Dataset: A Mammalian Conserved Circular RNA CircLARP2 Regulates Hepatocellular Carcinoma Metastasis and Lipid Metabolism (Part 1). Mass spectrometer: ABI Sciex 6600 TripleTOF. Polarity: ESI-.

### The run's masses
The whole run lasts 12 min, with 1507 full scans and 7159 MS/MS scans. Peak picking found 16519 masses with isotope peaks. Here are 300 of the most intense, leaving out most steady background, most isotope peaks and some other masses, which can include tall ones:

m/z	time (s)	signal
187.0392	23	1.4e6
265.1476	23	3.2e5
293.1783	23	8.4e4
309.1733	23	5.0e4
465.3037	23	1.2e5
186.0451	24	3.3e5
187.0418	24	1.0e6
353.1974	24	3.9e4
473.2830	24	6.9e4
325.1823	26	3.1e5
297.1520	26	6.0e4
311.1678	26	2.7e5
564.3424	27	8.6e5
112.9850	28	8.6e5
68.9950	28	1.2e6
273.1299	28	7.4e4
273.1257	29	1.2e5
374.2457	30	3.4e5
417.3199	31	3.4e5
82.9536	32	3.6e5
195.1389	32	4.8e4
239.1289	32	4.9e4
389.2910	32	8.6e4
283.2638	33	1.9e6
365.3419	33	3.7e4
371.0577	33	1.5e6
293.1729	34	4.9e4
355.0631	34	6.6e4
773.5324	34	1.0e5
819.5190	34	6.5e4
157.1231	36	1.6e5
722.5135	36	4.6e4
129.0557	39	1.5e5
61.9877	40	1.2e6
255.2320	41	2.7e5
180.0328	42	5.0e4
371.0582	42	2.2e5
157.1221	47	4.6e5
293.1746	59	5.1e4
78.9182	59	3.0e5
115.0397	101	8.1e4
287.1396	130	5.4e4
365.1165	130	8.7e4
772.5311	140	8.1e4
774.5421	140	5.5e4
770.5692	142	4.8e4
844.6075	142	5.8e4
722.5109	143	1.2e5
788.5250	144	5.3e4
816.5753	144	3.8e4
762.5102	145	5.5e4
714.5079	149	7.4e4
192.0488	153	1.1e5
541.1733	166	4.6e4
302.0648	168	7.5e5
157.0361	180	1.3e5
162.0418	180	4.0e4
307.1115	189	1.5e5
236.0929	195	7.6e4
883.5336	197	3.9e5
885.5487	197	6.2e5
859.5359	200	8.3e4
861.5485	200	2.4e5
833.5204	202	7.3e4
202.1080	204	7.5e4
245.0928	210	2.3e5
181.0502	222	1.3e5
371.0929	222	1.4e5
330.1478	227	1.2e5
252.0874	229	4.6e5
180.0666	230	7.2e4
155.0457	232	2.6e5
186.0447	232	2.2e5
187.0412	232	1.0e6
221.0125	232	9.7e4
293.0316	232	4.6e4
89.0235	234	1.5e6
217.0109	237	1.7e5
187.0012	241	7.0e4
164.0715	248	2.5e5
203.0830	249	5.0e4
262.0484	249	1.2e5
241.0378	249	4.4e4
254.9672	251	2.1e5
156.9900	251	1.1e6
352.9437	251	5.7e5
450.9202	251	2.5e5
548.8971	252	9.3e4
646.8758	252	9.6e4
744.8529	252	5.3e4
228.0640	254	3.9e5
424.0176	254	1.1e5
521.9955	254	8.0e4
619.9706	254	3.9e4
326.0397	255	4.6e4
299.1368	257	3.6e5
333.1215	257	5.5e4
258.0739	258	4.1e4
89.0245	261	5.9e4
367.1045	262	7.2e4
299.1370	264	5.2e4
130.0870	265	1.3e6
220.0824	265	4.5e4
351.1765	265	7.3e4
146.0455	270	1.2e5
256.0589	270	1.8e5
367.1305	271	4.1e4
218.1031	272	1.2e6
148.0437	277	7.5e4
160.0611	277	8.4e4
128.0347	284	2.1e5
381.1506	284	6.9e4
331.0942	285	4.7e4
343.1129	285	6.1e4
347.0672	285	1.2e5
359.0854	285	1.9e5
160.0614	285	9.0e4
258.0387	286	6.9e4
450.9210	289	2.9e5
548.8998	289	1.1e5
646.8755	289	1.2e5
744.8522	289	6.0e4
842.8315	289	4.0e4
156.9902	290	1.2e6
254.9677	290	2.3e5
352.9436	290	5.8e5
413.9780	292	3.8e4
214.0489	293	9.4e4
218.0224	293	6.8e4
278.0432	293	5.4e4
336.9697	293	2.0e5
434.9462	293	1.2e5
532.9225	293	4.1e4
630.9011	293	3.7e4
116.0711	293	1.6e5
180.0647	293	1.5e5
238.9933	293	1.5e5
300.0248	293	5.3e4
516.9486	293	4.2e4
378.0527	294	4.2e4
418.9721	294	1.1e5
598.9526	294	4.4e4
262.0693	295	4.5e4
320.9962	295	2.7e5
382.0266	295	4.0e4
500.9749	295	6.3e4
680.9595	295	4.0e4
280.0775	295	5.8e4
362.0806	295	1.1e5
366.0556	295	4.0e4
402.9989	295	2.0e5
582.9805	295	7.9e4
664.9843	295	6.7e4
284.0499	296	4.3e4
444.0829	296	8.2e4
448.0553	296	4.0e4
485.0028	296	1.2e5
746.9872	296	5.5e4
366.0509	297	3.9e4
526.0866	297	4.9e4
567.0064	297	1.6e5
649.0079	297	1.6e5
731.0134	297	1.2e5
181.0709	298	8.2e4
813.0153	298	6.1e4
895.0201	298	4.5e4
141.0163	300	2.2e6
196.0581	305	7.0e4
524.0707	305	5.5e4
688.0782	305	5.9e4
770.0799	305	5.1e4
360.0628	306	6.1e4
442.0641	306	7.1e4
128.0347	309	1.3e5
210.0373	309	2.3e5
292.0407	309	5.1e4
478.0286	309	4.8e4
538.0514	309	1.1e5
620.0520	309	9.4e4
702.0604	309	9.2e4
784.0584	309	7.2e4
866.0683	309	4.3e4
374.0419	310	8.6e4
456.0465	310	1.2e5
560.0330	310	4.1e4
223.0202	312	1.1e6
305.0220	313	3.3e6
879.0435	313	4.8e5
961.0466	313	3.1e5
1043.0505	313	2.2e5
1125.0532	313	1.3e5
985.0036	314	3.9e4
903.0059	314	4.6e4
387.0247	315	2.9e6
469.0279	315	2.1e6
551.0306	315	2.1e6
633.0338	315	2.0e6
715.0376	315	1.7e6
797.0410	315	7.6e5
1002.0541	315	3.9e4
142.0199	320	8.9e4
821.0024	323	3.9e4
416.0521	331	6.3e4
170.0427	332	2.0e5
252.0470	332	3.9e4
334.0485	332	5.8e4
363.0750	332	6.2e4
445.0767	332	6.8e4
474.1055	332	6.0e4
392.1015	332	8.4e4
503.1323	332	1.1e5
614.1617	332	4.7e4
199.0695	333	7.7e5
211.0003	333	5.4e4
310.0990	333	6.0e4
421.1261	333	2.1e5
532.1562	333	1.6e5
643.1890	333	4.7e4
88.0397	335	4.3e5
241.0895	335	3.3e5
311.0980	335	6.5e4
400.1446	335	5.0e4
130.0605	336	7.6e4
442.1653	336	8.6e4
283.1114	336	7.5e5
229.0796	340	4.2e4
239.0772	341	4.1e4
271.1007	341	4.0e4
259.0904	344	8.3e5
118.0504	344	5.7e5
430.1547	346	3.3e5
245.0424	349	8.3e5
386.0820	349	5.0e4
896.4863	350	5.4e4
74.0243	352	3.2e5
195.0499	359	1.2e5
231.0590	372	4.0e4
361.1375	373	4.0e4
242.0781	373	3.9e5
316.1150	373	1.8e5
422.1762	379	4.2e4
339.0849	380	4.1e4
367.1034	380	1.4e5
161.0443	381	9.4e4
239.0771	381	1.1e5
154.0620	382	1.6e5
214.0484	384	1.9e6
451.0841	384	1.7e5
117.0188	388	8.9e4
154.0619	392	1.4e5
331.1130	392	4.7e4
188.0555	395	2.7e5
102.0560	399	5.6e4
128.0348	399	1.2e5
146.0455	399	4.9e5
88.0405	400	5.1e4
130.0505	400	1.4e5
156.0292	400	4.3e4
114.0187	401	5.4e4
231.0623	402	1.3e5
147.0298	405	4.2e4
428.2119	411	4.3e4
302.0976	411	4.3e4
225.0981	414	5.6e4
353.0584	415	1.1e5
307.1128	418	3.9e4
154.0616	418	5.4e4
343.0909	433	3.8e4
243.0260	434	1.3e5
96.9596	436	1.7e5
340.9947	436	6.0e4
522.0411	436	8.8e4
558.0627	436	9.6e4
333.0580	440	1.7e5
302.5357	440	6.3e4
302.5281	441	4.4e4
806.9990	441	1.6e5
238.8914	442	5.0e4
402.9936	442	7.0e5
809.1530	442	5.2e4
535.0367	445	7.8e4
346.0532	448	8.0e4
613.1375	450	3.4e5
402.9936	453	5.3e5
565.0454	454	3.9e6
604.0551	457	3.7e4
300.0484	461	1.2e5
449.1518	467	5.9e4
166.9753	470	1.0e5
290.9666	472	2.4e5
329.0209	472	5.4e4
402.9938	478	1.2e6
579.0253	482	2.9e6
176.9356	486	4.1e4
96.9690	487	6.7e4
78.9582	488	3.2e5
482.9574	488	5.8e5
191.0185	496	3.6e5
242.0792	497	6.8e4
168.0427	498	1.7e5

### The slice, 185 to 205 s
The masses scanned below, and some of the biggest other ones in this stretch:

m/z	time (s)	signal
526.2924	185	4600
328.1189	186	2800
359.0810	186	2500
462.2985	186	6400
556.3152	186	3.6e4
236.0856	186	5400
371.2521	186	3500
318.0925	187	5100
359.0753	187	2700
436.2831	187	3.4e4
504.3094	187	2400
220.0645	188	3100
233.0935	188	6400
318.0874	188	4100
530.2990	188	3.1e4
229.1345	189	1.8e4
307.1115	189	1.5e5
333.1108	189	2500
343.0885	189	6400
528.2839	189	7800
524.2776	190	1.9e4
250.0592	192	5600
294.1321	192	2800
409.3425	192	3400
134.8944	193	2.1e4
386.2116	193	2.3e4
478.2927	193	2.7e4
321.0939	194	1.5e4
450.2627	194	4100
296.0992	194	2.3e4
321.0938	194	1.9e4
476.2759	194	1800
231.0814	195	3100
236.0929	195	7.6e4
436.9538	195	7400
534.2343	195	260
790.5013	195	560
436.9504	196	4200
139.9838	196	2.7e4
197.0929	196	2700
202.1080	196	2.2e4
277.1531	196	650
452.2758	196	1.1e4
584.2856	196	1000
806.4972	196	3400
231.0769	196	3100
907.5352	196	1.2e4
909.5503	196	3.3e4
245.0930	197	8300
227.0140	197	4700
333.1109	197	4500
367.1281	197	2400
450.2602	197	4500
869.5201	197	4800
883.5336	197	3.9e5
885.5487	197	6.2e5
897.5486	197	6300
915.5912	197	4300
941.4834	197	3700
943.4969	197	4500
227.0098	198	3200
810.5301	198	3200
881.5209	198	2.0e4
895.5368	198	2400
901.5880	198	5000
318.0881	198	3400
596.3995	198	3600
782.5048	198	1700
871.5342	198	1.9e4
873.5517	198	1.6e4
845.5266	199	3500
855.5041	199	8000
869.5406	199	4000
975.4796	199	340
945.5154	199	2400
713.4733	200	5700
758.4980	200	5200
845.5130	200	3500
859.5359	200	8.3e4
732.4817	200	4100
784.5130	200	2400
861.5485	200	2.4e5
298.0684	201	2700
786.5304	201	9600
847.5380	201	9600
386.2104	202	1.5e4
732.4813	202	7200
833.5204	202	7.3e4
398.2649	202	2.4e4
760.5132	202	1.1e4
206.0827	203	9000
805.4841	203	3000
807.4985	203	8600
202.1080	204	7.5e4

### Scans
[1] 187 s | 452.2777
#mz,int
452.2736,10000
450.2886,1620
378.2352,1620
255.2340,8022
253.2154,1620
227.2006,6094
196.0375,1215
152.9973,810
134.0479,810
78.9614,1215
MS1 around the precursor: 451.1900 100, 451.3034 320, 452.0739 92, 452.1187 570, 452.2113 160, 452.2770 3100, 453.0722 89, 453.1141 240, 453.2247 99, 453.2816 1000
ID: [M-H]- of LPE 16:0, C21H44NO7P (rule-based lipid annotation).
Assigned peaks: 196.0375 = C5H11NO5P- | 227.2006 = C14H27O2- | 253.2154 = C16H29O2- | 255.2340 = C16H31O2- | 452.2736 = precursor

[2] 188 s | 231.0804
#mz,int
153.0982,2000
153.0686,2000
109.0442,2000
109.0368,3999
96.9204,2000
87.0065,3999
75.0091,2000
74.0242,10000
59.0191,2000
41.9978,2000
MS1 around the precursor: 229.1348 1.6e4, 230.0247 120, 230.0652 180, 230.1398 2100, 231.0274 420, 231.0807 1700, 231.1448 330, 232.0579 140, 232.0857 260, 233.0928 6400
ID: Composition C9H15N2O3S-; not identified further. This scan alone may not settle the call.

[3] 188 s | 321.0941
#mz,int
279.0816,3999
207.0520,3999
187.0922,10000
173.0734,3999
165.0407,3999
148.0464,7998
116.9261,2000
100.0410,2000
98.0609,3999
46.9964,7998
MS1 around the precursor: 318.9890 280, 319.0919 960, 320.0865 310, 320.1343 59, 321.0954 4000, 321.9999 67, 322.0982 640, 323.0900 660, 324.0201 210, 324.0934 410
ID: Ion formula probably C12H21N2O4S2-. (p = 0.51).
Candidates for C12H22N2O4S2 [M-H]-, with the chance of each: CSCCC(NC(=O)C(CCSC)NC(C)=O)C(=O)O: 44% | something else: 56%
Assigned peaks: 46.9964 = CH3S- | 98.0609 = C5H8NO- | 100.0410 = C4H6NO2- | 165.0407 = C6H13OS2- | 173.0734 = C7H13N2OS- | 207.0520 = C8H15O2S2- | 279.0816 = C10H19N2O3S2- loss of C2H2O

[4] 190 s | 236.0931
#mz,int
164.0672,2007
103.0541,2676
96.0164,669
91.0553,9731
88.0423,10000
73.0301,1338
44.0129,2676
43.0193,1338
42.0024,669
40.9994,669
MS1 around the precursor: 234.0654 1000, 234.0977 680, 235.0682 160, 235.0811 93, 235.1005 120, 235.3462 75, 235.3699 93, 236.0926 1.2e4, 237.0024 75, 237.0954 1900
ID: N-lactoyl-phenylalanine, C12H15NO4, [M-H]-, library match (level 2). SMILES CC(O)C(=O)NC(Cc1ccccc1)C(=O)O.
Assigned peaks: 43.0193 = C2H3O- | 44.0129 = CH2NO- | 73.0301 = C3H5O2- | 91.0553 = C7H7-

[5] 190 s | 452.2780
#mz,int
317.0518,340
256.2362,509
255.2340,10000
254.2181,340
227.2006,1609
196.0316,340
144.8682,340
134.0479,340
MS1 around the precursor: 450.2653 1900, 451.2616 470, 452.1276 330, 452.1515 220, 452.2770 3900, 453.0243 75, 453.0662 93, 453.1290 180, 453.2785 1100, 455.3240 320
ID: Probably LPE 16:0, C21H44NO7P, as [M-H]-. (p = 0.78).
Assigned peaks: 227.2006 = C14H27O2- | 255.2340 = C16H31O2-

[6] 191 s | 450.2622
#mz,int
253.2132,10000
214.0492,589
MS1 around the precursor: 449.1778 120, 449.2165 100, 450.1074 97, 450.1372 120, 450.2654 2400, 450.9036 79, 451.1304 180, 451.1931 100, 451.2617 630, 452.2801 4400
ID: LPE 16:1, C21H42NO7P, [M-H]-; lysophosphatidylethanolamine by its class-specific fragments.

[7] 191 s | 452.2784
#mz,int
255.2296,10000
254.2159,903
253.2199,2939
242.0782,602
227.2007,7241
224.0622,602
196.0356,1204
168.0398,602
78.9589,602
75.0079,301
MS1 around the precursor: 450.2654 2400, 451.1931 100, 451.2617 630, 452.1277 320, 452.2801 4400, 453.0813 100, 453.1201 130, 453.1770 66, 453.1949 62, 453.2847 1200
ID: Fragments are those of a lysophosphatidylethanolamine. Mass fits LPE 16:0, C21H44NO7P, as [M-H]-.
Assigned peaks: 78.9589 = O3P- | 196.0356 = C5H11NO5P- | 227.2007 = C14H27O2- | 242.0782 = C7H17NO6P- | 255.2296 = C16H31O2-

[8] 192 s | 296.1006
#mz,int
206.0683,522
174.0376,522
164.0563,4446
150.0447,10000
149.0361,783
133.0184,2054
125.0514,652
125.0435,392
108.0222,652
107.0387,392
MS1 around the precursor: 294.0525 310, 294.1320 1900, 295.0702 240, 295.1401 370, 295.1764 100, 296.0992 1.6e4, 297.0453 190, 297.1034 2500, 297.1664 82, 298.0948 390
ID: C11H14N5O5-; most likely C11H15N5O5 as [M-H]-. No structure assigned.

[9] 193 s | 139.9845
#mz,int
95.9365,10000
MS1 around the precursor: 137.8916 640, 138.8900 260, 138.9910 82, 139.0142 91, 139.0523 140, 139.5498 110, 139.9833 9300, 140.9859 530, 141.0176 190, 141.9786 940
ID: Ion formula probably C2H6NO2S2-. This scan alone may not settle the call. Much of the strong signal is not assigned to this ion.

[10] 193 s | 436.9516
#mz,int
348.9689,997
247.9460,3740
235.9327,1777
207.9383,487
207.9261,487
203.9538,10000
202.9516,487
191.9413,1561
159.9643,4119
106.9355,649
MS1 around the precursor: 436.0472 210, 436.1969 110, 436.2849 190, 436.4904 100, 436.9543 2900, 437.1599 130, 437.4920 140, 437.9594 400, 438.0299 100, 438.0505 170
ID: Likely inorganic or metal-containing ion. (p = 0.80)

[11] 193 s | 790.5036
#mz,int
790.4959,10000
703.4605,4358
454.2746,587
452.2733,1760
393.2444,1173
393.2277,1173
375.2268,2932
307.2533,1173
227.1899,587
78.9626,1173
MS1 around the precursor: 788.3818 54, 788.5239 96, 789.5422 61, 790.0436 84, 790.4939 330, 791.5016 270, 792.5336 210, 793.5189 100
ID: Composition C44H73NO9P-; not identified further. (p = 0.96).
Assigned peaks: 393.2277 = C22H33O6- | 454.2746 = C24H41NO5P- | 790.4959 = precursor

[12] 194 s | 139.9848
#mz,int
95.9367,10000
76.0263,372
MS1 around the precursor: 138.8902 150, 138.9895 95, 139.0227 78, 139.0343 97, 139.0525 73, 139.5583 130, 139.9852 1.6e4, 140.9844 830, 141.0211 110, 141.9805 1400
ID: Ion formula probably C2H6NO2S2-. This scan alone may not settle the call. Much of the strong signal is not assigned to this ion.

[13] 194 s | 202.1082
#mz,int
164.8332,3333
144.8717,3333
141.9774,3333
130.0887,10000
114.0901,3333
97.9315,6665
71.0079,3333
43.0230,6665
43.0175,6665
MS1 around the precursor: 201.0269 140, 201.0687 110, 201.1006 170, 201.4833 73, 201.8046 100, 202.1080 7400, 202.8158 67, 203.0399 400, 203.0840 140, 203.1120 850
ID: Composition C9H16NO4-; not identified further. This scan alone may not settle the call. Much of the strong signal is not assigned to this ion.

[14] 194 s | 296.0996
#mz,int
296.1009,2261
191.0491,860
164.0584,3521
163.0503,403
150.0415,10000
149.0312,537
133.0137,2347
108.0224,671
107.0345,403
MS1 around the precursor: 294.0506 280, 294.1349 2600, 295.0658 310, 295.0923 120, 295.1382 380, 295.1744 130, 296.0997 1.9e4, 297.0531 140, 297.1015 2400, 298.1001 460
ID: Composition C11H14N5O5-; not identified further. (p = 1.00).
Assigned peaks: 150.0415 = C5H4N5O- | 163.0503 = C8H7N2O2- | 296.1009 = precursor

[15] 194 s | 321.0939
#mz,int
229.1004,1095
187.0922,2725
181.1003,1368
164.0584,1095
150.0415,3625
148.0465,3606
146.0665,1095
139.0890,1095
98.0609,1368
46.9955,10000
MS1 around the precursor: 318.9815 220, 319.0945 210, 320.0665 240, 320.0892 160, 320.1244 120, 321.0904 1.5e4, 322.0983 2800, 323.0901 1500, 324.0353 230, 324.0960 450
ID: [M-H]- of C12H22N2O4S2; probably CSCCC(NC(=O)C(CCSC)NC(C)=O)C(=O)O or a near isomer. (p = 0.70). Likely class: Carboxylic acids and derivatives.
Assigned peaks: 46.9955 = CH3S- | 98.0609 = C5H8NO- | 150.0415 = C5H12NS2- | 181.1003 = C6H17N2O2S- | 229.1004 = C10H17N2O2S- loss of C2H4O2S

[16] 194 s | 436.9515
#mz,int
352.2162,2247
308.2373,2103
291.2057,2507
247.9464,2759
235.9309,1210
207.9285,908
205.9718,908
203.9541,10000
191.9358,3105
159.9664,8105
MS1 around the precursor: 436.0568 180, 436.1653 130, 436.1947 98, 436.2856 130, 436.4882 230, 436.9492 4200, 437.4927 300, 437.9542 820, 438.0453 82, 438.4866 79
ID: Likely inorganic or metal-containing ion. (p = 0.65)

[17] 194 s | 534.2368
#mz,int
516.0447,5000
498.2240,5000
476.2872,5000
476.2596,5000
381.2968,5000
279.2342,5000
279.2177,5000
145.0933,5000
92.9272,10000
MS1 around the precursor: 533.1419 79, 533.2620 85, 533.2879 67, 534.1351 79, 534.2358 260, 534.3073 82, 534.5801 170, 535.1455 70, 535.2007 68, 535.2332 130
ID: Ion formula probably C25H42ClNO7P-. Another ion of the same compound would help confirm this. Much of the strong signal is not assigned to this ion. The spectrum may be mixed.

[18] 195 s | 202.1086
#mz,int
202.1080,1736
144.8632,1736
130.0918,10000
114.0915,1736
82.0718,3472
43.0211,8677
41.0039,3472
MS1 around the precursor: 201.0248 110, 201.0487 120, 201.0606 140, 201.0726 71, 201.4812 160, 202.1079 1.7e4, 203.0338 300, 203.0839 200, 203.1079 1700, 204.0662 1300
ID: Composition C9H16NO4-; not identified further. This scan alone may not settle the call. Much of the strong signal is not assigned to this ion.

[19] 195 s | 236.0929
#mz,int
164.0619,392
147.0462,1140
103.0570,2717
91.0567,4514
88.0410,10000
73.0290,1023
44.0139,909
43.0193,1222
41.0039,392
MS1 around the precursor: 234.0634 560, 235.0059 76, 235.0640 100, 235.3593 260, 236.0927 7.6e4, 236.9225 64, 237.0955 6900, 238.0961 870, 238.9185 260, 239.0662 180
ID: C12H15NO4, seen as [M-H]-. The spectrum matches N-lactoyl-phenylalanine, CC(O)C(=O)NC(Cc1ccccc1)C(=O)O (MSI level 2).
Assigned peaks: 41.0039 = C2HO- | 43.0193 = C2H3O- | 44.0139 = CH2NO- | 73.0290 = C3H5O2- | 88.0410 = C3H6NO2-

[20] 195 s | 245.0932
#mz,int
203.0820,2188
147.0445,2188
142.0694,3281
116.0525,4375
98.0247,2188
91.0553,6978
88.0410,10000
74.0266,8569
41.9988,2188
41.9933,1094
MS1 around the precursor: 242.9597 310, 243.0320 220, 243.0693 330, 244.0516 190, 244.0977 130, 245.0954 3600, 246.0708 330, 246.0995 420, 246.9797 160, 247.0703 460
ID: Tentatively N-Acetyltryptophan, CC(=O)NC(Cc1c[nH]c2ccccc12)C(=O)O or a related isomer (C13H14N2O3, [M-H]-). (p = 0.60). Likely class: Carboxylic acids and derivatives.
Candidates for C13H14N2O3 [M-H]-, with the chance of each: N-Acetyltryptophan, CC(=O)NC(Cc1c[nH]c2ccccc12)C(=O)O: 39% | something else: 61%
Assigned peaks: 41.9988 = CNO- | 88.0410 = C3H6NO2- | 91.0553 = C7H7- | 98.0247 = C4H4NO2- | 147.0445 = C9H7O2- loss of C4H6N2O | 203.0820 = C11H11N2O2- loss of C2H2O

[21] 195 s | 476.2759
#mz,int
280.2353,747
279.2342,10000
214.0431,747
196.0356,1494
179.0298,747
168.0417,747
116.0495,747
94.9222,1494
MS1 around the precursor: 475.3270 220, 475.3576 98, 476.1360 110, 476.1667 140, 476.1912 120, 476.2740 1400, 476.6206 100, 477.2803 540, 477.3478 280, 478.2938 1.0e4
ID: Fragments are those of a lysophosphatidylethanolamine. Mass fits LPE 18:2, C23H44NO7P, as [M-H]-. Double-bond position and branching are not determined.
Assigned peaks: 116.0495 = C8H6N- | 168.0417 = C4H11NO4P- | 196.0356 = C5H11NO5P- | 279.2342 = C18H31O2-

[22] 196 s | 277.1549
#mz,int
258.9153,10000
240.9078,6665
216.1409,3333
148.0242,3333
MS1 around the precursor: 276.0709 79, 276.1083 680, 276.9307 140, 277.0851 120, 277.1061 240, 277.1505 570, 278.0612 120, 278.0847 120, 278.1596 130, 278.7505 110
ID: Ion formula probably C15H21N2O3-. This scan alone may not settle the call. Much of the strong signal is not assigned to this ion.

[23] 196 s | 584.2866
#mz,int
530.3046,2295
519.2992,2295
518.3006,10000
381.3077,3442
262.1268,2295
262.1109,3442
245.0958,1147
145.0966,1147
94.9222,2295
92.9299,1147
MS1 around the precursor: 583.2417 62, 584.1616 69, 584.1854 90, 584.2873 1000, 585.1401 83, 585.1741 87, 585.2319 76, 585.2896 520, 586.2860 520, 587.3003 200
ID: Small ions: 145.0966 C6H13N2O2-.

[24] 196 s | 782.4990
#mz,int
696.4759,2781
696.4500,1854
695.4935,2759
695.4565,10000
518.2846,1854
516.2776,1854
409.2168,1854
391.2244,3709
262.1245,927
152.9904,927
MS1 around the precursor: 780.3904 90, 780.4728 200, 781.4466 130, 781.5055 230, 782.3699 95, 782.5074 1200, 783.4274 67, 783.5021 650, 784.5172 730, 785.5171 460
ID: Ion formula probably C42H73NO10P-.

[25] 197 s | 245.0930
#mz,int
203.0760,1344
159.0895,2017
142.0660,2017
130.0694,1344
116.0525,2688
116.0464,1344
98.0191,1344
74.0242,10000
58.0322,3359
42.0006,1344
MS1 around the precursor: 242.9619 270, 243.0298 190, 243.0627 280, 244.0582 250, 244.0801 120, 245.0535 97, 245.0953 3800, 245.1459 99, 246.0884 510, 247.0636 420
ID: Composition C13H13N2O3-; not identified further. This scan alone may not settle the call.

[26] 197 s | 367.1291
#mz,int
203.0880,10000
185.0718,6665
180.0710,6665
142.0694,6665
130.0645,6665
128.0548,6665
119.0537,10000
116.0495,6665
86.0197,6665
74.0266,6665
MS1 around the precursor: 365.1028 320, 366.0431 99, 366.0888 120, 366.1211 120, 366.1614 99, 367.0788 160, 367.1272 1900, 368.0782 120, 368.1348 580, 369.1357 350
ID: Ion formula probably C20H19N2O5-.

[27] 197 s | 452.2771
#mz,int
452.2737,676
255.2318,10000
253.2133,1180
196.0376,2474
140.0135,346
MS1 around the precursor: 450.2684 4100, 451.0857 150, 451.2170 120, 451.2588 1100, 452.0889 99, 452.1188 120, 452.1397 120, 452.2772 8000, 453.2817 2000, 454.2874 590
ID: lysophosphatidylethanolamine; LPE 16:0; C21H44NO7P; [M-H]-.
Assigned peaks: 196.0376 = C5H11NO5P- | 255.2318 = C16H31O2-

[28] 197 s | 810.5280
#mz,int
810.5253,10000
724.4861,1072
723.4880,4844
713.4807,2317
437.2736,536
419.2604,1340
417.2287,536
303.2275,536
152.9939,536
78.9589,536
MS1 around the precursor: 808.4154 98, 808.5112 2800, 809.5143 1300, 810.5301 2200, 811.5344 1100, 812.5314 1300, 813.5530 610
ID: Composition C44H77NO10P-; not identified further.

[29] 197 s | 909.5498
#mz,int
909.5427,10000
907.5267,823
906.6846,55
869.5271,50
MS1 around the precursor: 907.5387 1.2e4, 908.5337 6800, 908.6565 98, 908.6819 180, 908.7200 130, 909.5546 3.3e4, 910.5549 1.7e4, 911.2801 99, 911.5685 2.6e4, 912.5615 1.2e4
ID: Ion formula probably C49H82O13P-. This scan alone may not settle the call.

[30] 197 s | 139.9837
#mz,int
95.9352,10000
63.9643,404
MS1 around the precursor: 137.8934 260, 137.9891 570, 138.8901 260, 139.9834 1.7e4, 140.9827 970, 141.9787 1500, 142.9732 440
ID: C2H6NO2S2-; most likely C2H7NO2S2 as [M-H]-. No structure assigned. (p = 0.81).
Candidates for C2H7NO2S2 [M-H]-, with the chance of each: Thiotaurine, NCCS(=O)(O)=S: 22% | [hydroxysulfonothioyl(methyl)amino]methane, CN(C)S(=O)(O)=S: 6% | 1-hydroxysulfonothioylethanamine, CC(N)S(=O)(O)=S: 3% | something else: 69%

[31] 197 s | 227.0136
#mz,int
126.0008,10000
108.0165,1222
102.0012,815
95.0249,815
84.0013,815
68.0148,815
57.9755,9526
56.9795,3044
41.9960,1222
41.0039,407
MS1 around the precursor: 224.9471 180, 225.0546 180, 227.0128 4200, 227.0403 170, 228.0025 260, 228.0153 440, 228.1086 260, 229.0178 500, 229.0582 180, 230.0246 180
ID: C8H7N2O4S-; most likely C8H8N2O4S as [M-H]-. No structure assigned. (p = 0.93). Likely class: Carboxylic acids and derivatives.
Assigned peaks: 41.0039 = C2HO- | 56.9795 = C2HS- | 57.9755 = CNS- | 68.0148 = C3H2NO- | 95.0249 = C4H3N2O- | 102.0012 = C3H4NOS- | 126.0008 = C5H4NOS-

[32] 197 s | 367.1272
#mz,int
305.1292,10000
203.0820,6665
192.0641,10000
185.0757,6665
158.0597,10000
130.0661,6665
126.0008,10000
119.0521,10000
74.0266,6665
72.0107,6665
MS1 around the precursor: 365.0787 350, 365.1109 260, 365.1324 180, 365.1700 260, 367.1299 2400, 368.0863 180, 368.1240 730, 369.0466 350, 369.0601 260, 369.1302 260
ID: C20H19N2O5-; most likely C20H20N2O5 as [M-H]-. No structure assigned. This scan alone may not settle the call. (p = 0.89).
Assigned peaks: 130.0661 = C9H8N- | 158.0597 = C10H8NO- | 192.0641 = C10H10NO3- | 203.0820 = C11H11N2O2- | 305.1292 = C19H17N2O2- loss of CH2O3

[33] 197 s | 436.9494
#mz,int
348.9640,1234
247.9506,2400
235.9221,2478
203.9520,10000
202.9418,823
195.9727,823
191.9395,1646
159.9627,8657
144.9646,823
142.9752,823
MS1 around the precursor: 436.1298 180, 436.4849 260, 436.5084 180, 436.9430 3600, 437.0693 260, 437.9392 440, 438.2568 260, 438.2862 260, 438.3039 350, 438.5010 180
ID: Likely inorganic or metal-containing ion. (p = 0.80)

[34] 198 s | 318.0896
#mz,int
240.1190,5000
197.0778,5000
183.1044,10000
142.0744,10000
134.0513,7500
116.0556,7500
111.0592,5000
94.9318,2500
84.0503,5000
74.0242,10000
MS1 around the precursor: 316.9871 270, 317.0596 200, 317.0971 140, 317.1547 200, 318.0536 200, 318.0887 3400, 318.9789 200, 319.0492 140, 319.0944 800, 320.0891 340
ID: Small ions: 74.0242 C2H4NO2-.

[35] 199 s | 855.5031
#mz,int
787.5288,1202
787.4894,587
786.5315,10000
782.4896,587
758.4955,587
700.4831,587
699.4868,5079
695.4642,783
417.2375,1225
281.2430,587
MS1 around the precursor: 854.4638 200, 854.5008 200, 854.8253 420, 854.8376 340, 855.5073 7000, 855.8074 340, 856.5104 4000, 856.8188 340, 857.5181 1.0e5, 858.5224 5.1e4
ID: Ion formula probably C45H76O13P-.

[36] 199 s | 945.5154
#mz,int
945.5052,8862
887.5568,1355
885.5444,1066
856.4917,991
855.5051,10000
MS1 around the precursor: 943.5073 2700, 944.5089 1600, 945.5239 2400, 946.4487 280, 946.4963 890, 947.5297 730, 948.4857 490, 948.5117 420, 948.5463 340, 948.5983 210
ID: Ion formula probably C49H83ClO13P-. Another ion of the same compound would help confirm this.

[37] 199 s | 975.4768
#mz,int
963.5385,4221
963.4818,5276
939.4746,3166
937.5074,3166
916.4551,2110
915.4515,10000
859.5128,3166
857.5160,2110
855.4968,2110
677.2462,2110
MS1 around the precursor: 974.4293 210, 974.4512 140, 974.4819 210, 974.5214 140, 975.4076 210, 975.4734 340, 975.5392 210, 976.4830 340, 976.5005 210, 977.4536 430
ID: Mass differences fit C2H4O2 to 915.4515. The spectrum may be mixed.

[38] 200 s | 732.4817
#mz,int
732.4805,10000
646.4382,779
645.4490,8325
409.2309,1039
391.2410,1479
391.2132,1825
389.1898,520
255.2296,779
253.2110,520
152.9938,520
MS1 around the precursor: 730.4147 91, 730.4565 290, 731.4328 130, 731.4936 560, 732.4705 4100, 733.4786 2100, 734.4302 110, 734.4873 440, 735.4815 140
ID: C38H71NO10P-; most likely C38H72NO10P as [M-H]-. No structure assigned. (p = 0.94).
Assigned peaks: 152.9938 = C3H6O5P- | 255.2296 = C16H31O2- | 391.2132 = C22H31O6- | 645.4490 = C35H66O8P- loss of C3H5NO2 | 646.4382 = C34H65NO8P- loss of C4H6O2 | 732.4805 = precursor

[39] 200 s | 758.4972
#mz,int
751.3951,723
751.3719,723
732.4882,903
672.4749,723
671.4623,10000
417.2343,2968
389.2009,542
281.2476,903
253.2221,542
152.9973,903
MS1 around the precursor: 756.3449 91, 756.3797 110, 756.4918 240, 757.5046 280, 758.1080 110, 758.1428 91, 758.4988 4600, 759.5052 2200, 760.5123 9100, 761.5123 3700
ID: Composition C40H73NO10P-; not identified further. (p = 0.98). Likely class: Glycerophospholipids.
Assigned peaks: 281.2476 = C18H33O2- | 671.4623 = C37H68O8P- loss of C3H5NO2

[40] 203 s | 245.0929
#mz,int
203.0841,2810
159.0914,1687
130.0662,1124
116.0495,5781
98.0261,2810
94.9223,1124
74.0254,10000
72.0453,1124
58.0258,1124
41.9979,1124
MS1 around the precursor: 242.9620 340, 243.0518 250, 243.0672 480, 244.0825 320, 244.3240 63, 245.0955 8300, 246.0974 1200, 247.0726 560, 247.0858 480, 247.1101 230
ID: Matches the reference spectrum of N-Acetyltryptophan. Formula C13H14N2O3, ion [M-H]-, structure N(=C(C)O)C(Cc1c[nH]c2ccccc12)C(=O)O.
Assigned peaks: 72.0453 = C3H6NO- | 74.0254 = C2H4NO2- glycinate | 116.0495 = C8H6N- | 130.0662 = C9H8N- | 159.0914 = C10H11N2- loss of C3H2O3

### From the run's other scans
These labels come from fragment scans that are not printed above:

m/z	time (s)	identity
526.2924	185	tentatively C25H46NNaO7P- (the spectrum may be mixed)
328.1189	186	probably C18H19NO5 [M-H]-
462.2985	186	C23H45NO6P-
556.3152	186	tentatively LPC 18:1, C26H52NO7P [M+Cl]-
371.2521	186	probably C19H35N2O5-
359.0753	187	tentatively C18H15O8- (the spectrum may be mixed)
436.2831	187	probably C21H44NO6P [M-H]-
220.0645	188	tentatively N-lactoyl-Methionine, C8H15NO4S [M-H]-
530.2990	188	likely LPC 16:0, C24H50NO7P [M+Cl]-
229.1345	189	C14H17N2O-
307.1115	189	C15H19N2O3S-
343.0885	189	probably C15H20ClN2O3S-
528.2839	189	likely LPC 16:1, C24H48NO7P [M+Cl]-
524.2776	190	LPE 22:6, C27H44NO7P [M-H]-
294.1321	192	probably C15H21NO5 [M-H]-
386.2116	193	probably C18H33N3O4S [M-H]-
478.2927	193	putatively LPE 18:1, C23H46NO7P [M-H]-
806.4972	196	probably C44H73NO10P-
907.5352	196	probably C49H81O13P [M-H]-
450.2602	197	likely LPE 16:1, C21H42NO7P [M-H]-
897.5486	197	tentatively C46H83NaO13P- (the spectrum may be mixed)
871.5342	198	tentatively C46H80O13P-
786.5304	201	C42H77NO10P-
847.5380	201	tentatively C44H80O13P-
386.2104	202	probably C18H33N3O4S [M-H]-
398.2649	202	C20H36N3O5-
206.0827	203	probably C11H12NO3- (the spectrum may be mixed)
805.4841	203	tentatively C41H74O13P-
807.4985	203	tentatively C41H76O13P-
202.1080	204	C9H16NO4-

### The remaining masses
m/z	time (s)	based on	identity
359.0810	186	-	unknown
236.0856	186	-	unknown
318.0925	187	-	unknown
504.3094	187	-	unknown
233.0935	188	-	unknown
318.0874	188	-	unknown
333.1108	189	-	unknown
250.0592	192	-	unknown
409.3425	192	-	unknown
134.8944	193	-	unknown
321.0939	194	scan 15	likely CSCCC(NC(=O)C(CCSC)NC(C)=O)C(=O)O or an isomer, C12H22N2O4S2 [M-H]-
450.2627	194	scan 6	LPE 16:1, C21H42NO7P [M-H]-
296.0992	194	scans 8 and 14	probably C11H15N5O5 [M-H]-
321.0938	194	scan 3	tentatively C12H21N2O4S2-
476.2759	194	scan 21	LPE 18:2, C23H44NO7P [M-H]-
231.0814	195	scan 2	probably C9H15N2O3S-
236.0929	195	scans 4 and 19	putatively N-lactoyl-phenylalanine, C12H15NO4 [M-H]-
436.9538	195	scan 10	probably an inorganic or metal-containing ion
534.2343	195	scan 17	tentatively C25H42ClNO7P- (the spectrum may be mixed)
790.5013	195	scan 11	C44H73NO9P-
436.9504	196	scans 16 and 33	probably an inorganic or metal-containing ion
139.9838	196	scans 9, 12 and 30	probably C2H7NO2S2 [M-H]-
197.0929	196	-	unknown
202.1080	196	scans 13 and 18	probably C9H16NO4- (the spectrum may be mixed)
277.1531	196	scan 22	tentatively C15H21N2O3- (the spectrum may be mixed)
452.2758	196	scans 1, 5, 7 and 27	LPE 16:0, C21H44NO7P [M-H]-
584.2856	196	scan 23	unknown
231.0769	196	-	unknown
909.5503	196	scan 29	tentatively C49H82O13P-
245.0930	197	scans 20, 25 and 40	putatively N-Acetyltryptophan, C13H14N2O3 [M-H]-
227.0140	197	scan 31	probably C8H8N2O4S [M-H]-
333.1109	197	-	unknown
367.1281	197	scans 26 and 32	probably C20H20N2O5 [M-H]-
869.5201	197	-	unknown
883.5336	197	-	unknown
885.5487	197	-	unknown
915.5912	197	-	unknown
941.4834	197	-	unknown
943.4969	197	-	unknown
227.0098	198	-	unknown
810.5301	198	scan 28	probably C44H77NO10P-
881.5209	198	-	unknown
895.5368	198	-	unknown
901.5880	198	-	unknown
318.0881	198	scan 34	unknown
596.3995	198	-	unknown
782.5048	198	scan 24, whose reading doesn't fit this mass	unknown
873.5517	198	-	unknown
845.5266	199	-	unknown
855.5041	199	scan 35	tentatively C45H76O13P-
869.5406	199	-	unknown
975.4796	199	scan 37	unknown
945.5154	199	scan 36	tentatively C49H83ClO13P-
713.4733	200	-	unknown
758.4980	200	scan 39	C40H73NO10P-
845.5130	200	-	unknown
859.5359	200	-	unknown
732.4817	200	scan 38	probably C38H72NO10P [M-H]-
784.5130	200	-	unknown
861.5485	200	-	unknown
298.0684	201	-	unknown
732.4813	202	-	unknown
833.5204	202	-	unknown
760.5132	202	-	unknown